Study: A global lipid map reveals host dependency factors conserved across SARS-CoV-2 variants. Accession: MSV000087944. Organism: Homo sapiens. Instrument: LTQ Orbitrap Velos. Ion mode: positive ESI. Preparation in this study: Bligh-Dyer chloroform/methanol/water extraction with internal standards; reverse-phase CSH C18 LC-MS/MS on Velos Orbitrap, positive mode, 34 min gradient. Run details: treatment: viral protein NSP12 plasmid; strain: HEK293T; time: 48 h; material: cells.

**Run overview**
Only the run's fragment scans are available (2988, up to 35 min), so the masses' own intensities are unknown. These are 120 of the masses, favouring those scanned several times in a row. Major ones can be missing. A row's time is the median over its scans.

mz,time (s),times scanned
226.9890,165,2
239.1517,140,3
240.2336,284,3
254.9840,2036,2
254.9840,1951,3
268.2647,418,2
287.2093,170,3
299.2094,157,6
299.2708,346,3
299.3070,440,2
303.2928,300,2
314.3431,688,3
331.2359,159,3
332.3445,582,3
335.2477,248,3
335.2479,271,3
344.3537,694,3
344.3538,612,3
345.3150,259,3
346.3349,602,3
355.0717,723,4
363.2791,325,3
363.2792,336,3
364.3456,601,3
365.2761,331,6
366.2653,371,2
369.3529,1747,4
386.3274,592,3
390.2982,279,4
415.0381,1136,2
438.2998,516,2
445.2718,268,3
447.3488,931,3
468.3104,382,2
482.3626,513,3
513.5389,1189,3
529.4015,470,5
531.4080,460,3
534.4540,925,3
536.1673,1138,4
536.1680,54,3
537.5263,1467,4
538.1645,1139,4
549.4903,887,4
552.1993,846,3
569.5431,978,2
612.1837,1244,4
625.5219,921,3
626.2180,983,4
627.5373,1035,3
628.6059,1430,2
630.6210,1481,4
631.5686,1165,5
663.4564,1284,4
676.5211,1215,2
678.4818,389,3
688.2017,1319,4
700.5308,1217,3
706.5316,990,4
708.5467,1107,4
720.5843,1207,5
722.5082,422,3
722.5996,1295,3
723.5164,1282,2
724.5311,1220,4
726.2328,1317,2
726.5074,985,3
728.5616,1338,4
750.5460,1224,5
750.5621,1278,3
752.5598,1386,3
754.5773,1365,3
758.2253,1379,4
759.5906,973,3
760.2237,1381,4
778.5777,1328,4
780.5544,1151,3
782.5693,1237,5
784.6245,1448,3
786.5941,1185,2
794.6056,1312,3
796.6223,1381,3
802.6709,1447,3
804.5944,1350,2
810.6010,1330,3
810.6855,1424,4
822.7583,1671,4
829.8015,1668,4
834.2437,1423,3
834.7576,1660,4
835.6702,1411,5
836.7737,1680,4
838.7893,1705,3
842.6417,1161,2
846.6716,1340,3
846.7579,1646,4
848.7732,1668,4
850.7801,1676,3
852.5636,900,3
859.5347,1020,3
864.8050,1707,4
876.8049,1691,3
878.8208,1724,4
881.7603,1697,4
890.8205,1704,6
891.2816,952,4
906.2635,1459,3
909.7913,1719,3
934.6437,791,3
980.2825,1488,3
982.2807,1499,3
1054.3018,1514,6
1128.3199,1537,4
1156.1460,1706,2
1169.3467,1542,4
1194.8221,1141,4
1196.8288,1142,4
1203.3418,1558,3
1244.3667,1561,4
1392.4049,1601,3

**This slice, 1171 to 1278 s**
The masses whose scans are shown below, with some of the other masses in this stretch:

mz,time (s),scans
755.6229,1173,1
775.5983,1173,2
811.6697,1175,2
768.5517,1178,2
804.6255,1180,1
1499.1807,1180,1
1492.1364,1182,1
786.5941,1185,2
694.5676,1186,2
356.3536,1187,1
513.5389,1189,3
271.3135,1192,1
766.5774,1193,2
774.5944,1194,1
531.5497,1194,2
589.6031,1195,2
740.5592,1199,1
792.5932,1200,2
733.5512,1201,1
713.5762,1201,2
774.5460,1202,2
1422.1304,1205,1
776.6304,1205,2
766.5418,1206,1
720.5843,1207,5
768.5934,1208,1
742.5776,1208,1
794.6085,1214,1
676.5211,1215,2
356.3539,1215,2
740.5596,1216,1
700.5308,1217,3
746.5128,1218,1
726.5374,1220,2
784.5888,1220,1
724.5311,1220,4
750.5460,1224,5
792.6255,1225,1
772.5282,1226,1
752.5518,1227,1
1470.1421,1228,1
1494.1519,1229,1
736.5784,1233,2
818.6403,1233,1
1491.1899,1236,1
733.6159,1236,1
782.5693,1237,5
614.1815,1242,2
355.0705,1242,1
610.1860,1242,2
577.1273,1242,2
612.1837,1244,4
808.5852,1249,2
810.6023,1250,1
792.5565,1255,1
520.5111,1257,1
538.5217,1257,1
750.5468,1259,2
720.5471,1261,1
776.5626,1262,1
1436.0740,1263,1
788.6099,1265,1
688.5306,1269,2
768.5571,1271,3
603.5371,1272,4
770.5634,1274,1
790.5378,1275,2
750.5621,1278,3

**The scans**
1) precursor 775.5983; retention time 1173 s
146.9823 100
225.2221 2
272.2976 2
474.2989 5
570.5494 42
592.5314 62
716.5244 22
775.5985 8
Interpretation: Ion formula probably C42H84N2O8P+. This scan alone may not settle the call.
Peak assignments: 474.2989 C24H45NO6P+ | 570.5494 C35H72NO4+ | 592.5314 C37H70NO4+ loss of C5H14NO4P | 716.5244 C39H75NO8P+ loss of C3H9N | 775.5985 precursor

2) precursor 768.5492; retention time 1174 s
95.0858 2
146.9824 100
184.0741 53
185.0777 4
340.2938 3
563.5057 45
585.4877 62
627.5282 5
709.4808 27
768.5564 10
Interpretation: Ion formula probably C43H77NO8P+. The selected precursor is its M+2 isotope peak.

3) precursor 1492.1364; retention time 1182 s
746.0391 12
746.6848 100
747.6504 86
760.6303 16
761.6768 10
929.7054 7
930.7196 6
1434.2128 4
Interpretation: Ion formula probably C82H161N2O16P2+. This ion alone may not settle the call. Some main peaks are unassigned, so the spectrum may be mixed.

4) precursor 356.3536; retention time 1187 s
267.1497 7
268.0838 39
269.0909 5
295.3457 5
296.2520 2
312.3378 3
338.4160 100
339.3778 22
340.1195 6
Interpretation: Ion formula probably C22H46NO2+. Some main peaks are unassigned, so the spectrum may be mixed.

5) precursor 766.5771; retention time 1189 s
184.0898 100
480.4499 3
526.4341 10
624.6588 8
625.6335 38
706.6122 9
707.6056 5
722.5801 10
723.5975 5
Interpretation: Ion formula probably C44H81NO7P+.

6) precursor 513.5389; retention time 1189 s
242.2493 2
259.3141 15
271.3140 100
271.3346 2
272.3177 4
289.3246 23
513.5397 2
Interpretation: Reads as inorganic or metal-containing ion. This scan alone may not settle the call.

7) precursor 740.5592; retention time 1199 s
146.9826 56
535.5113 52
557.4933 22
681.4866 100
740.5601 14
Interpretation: A weak lead: PC O-32:1, C40H80NO7P, [M+Na]+.
Peak assignments: 146.9826 C2H5NaO4P+ | 535.5113 C35H67O3+ | 557.4933 C35H66NaO3+ loss of C5H14NO4P | 681.4866 C37H71NaO7P+ loss of C3H9N | 740.5601 precursor

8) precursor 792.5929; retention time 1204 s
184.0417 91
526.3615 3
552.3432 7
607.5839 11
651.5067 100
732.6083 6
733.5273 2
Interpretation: Ion formula probably C46H83NO7P+.

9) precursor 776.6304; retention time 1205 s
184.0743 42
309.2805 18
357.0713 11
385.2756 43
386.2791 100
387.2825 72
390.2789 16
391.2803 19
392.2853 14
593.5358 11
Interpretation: Not annotated.

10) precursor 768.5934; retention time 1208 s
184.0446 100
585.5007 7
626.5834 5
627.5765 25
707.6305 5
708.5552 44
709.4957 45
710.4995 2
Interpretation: Ion formula probably C44H83NO7P+. This scan alone may not settle the call.

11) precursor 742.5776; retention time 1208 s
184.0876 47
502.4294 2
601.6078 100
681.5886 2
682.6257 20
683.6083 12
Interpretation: Ion formula probably C42H81NO7P+. This scan alone may not settle the call.

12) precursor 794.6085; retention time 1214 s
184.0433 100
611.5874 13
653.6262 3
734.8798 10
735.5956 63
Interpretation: Ion formula probably C46H85NO7P+. This scan alone may not settle the call.

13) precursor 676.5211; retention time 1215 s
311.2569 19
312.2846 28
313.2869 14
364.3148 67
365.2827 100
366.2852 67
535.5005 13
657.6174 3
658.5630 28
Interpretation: Ion formula probably C37H73NO7P+. The selected precursor is its M+2 isotope peak.

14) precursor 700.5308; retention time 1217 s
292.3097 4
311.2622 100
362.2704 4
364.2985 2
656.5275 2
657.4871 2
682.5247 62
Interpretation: Probably PE O-34:3, C39H74NO7P, as [M+H]+. This scan alone may not settle the call.
Peak assignments: 311.2622 C22H33N+•

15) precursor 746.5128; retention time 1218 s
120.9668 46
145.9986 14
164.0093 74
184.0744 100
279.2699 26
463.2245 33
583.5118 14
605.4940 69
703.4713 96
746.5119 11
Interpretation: Ion formula probably C41H74NNaO7P+. Class: Glycerophospholipids. This scan alone may not settle the call.
Peak assignments: 145.9986 C2H6NNaO3P+ | 164.0093 C2H8NNaO4P+ | 279.2699 C19H35O+ | 463.2245 C23H37NaO6P+ | 583.5118 C39H67O3+ loss of C2H7NNaO4P | 703.4713 C39H69NaO7P+ loss of C2H5N | 746.5119 precursor

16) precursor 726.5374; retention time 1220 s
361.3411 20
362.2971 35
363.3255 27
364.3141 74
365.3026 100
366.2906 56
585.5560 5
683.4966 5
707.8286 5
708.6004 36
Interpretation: Ion formula probably C41H75NO7P+. The selected precursor is its M+2 isotope peak.

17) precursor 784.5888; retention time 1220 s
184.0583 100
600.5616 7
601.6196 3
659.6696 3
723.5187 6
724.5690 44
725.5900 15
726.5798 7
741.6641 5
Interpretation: Ion formula probably C44H83NO8P+. This scan alone may not settle the call.

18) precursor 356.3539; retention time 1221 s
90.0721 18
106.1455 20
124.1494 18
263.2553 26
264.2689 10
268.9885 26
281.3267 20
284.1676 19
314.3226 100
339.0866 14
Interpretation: The ion is C22H46NO2+. Some main peaks are unassigned, so the spectrum may be mixed.

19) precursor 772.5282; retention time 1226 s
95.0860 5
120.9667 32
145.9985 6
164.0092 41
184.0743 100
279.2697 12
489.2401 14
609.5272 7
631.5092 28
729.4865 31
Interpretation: Ion formula probably C43H76NNaO7P+. Class: Glycerophospholipids.
Peak assignments: 95.0860 C7H11+ | 145.9985 C2H6NNaO3P+ | 164.0092 C2H8NNaO4P+ | 279.2697 C19H35O+ | 489.2401 C25H39NaO6P+ | 609.5272 C41H69O3+ loss of C2H7NNaO4P | 729.4865 C41H71NaO7P+ loss of C2H5N

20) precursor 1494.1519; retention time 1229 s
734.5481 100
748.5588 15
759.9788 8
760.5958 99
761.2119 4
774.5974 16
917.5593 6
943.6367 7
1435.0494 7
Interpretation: Ion formula probably C80H164N2NaO16P2+. This ion alone may not settle the call. Some main peaks are unassigned, so the spectrum may be mixed.

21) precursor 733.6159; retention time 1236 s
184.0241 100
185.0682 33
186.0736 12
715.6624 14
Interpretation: Ion formula probably C41H84N2O6P+. The selected precursor is its M+2 isotope peak.

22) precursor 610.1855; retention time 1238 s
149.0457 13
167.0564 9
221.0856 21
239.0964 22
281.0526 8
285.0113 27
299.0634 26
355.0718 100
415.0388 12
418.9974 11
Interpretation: Reads as siloxane background ion.

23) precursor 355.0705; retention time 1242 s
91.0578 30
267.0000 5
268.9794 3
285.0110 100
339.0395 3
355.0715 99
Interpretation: Reads as siloxane background ion. This scan alone may not settle the call.

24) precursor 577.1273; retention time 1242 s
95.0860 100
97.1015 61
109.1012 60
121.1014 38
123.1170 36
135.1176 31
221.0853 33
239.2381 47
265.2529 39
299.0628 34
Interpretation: By mass alone: 135.1176 C10H15+, 123.1170 C9H15+, 121.1014 C9H13+, 109.1012 C8H13+, 97.1015 C7H13+, 95.0860 C7H11+.

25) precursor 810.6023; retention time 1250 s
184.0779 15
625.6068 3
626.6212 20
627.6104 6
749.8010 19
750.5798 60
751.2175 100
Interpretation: Ion formula probably C46H85NO8P+. This scan alone may not settle the call. Some main peaks are unassigned, so the spectrum may be mixed.

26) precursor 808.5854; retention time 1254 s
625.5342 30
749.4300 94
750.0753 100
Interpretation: Ion formula probably C44H84NNaO8P+. This scan alone may not settle the call. Some main peaks are unassigned, so the spectrum may be mixed.

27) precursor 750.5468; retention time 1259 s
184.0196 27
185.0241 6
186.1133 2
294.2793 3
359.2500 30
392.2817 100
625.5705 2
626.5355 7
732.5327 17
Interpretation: Ion formula probably C43H77NO7P+.
Peak assignments: 392.2817 C23H38NO4+

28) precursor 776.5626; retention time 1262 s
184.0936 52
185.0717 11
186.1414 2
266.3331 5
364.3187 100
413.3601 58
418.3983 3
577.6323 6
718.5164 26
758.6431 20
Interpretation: Ion formula probably C45H79NO7P+. This scan alone may not settle the call.

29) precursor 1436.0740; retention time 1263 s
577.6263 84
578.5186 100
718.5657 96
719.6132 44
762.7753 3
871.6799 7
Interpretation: Ion formula probably C78H153N2O16P2+. This ion alone may not settle the call. Some main peaks are unassigned, so the spectrum may be mixed.

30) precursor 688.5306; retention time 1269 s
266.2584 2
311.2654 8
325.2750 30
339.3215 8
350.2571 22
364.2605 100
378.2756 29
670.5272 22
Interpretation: Ion formula probably C38H75NO7P+. This scan alone may not settle the call.

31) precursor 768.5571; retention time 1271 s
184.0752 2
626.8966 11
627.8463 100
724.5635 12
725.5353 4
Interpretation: Ion formula probably C43H79NO8P+. This scan alone may not settle the call. Some main peaks are unassigned, so the spectrum may be mixed.

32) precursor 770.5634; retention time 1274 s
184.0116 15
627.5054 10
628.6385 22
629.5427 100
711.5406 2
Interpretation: Ion formula probably C43H79NO8P+. The selected precursor is its M+2 isotope peak.

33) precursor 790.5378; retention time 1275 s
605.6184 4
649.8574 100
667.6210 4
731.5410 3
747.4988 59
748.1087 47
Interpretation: Ion formula probably C43H78NNaO8P+. This scan alone may not settle the call. Some main peaks are unassigned, so the spectrum may be mixed.

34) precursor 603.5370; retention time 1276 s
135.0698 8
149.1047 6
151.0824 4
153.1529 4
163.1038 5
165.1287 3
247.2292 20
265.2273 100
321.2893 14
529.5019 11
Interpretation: The ion is C39H71O4+. This scan alone may not settle the call. Some main peaks are unassigned, so the spectrum may be mixed.

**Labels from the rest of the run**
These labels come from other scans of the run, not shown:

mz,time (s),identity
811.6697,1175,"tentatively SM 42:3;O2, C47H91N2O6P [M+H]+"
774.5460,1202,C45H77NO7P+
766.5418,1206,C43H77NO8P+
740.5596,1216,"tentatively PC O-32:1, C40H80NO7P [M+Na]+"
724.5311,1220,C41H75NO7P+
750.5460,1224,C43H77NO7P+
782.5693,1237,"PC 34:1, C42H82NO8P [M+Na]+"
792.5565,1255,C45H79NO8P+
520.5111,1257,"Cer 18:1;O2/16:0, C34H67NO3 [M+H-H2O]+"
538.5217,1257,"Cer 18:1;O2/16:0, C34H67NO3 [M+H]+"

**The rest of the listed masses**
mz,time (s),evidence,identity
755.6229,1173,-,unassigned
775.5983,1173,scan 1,tentatively C42H84N2O8P+
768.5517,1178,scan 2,perhaps an isotope peak of C43H77NO8P+
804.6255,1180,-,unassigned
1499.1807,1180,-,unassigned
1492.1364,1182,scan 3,tentatively C82H161N2O16P2+ (the spectrum may be mixed)
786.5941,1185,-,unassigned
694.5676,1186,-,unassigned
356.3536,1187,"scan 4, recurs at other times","tentatively C22H46NO2+ (the spectrum may be mixed) (perhaps background, or a peak's tail)"
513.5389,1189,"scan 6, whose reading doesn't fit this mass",unassigned
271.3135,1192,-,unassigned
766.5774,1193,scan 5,tentatively C44H81NO7P+
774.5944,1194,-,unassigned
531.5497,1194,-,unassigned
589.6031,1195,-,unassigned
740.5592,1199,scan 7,"tentatively PC O-32:1, C40H80NO7P [M+Na]+"
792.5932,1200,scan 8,tentatively C46H83NO7P+
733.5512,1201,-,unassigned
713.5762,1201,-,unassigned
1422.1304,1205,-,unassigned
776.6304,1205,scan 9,unassigned
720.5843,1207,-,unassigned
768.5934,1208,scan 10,tentatively C44H83NO7P+
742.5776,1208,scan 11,tentatively C42H81NO7P+
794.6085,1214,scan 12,tentatively C46H85NO7P+
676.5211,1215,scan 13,perhaps an isotope peak of C37H73NO7P+
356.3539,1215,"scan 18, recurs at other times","probably C22H46NO2+ (the spectrum may be mixed) (perhaps background, or a peak's tail)"
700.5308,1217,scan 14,"likely PE O-34:3, C39H74NO7P [M+H]+"
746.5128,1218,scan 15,tentatively C41H74NNaO7P+
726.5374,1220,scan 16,perhaps an isotope peak of C41H75NO7P+
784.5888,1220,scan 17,tentatively C44H83NO8P+
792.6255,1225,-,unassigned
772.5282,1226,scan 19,tentatively C43H76NNaO7P+
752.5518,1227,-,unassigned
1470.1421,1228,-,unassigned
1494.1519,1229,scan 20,tentatively C80H164N2NaO16P2+ (the spectrum may be mixed)
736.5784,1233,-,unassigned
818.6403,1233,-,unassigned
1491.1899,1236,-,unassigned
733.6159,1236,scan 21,perhaps an isotope peak of C41H84N2O6P+
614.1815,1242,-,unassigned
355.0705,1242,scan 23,probably a siloxane background ion
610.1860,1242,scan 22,probably a siloxane background ion
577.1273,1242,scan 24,unassigned
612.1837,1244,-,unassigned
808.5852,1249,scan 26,tentatively C44H84NNaO8P+ (the spectrum may be mixed)
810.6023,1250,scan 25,tentatively C46H85NO8P+ (the spectrum may be mixed)
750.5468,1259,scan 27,tentatively C43H77NO7P+
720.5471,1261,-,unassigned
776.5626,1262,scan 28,tentatively C45H79NO7P+
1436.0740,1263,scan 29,tentatively C78H153N2O16P2+ (the spectrum may be mixed)
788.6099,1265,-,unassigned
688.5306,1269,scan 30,tentatively C38H75NO7P+
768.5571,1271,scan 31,tentatively C43H79NO8P+ (the spectrum may be mixed)
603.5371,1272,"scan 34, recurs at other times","probably C39H71O4+ (the spectrum may be mixed) (perhaps background, or a peak's tail)"
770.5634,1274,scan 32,perhaps an isotope peak of C43H79NO8P+
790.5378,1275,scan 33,tentatively C43H78NNaO8P+ (the spectrum may be mixed)
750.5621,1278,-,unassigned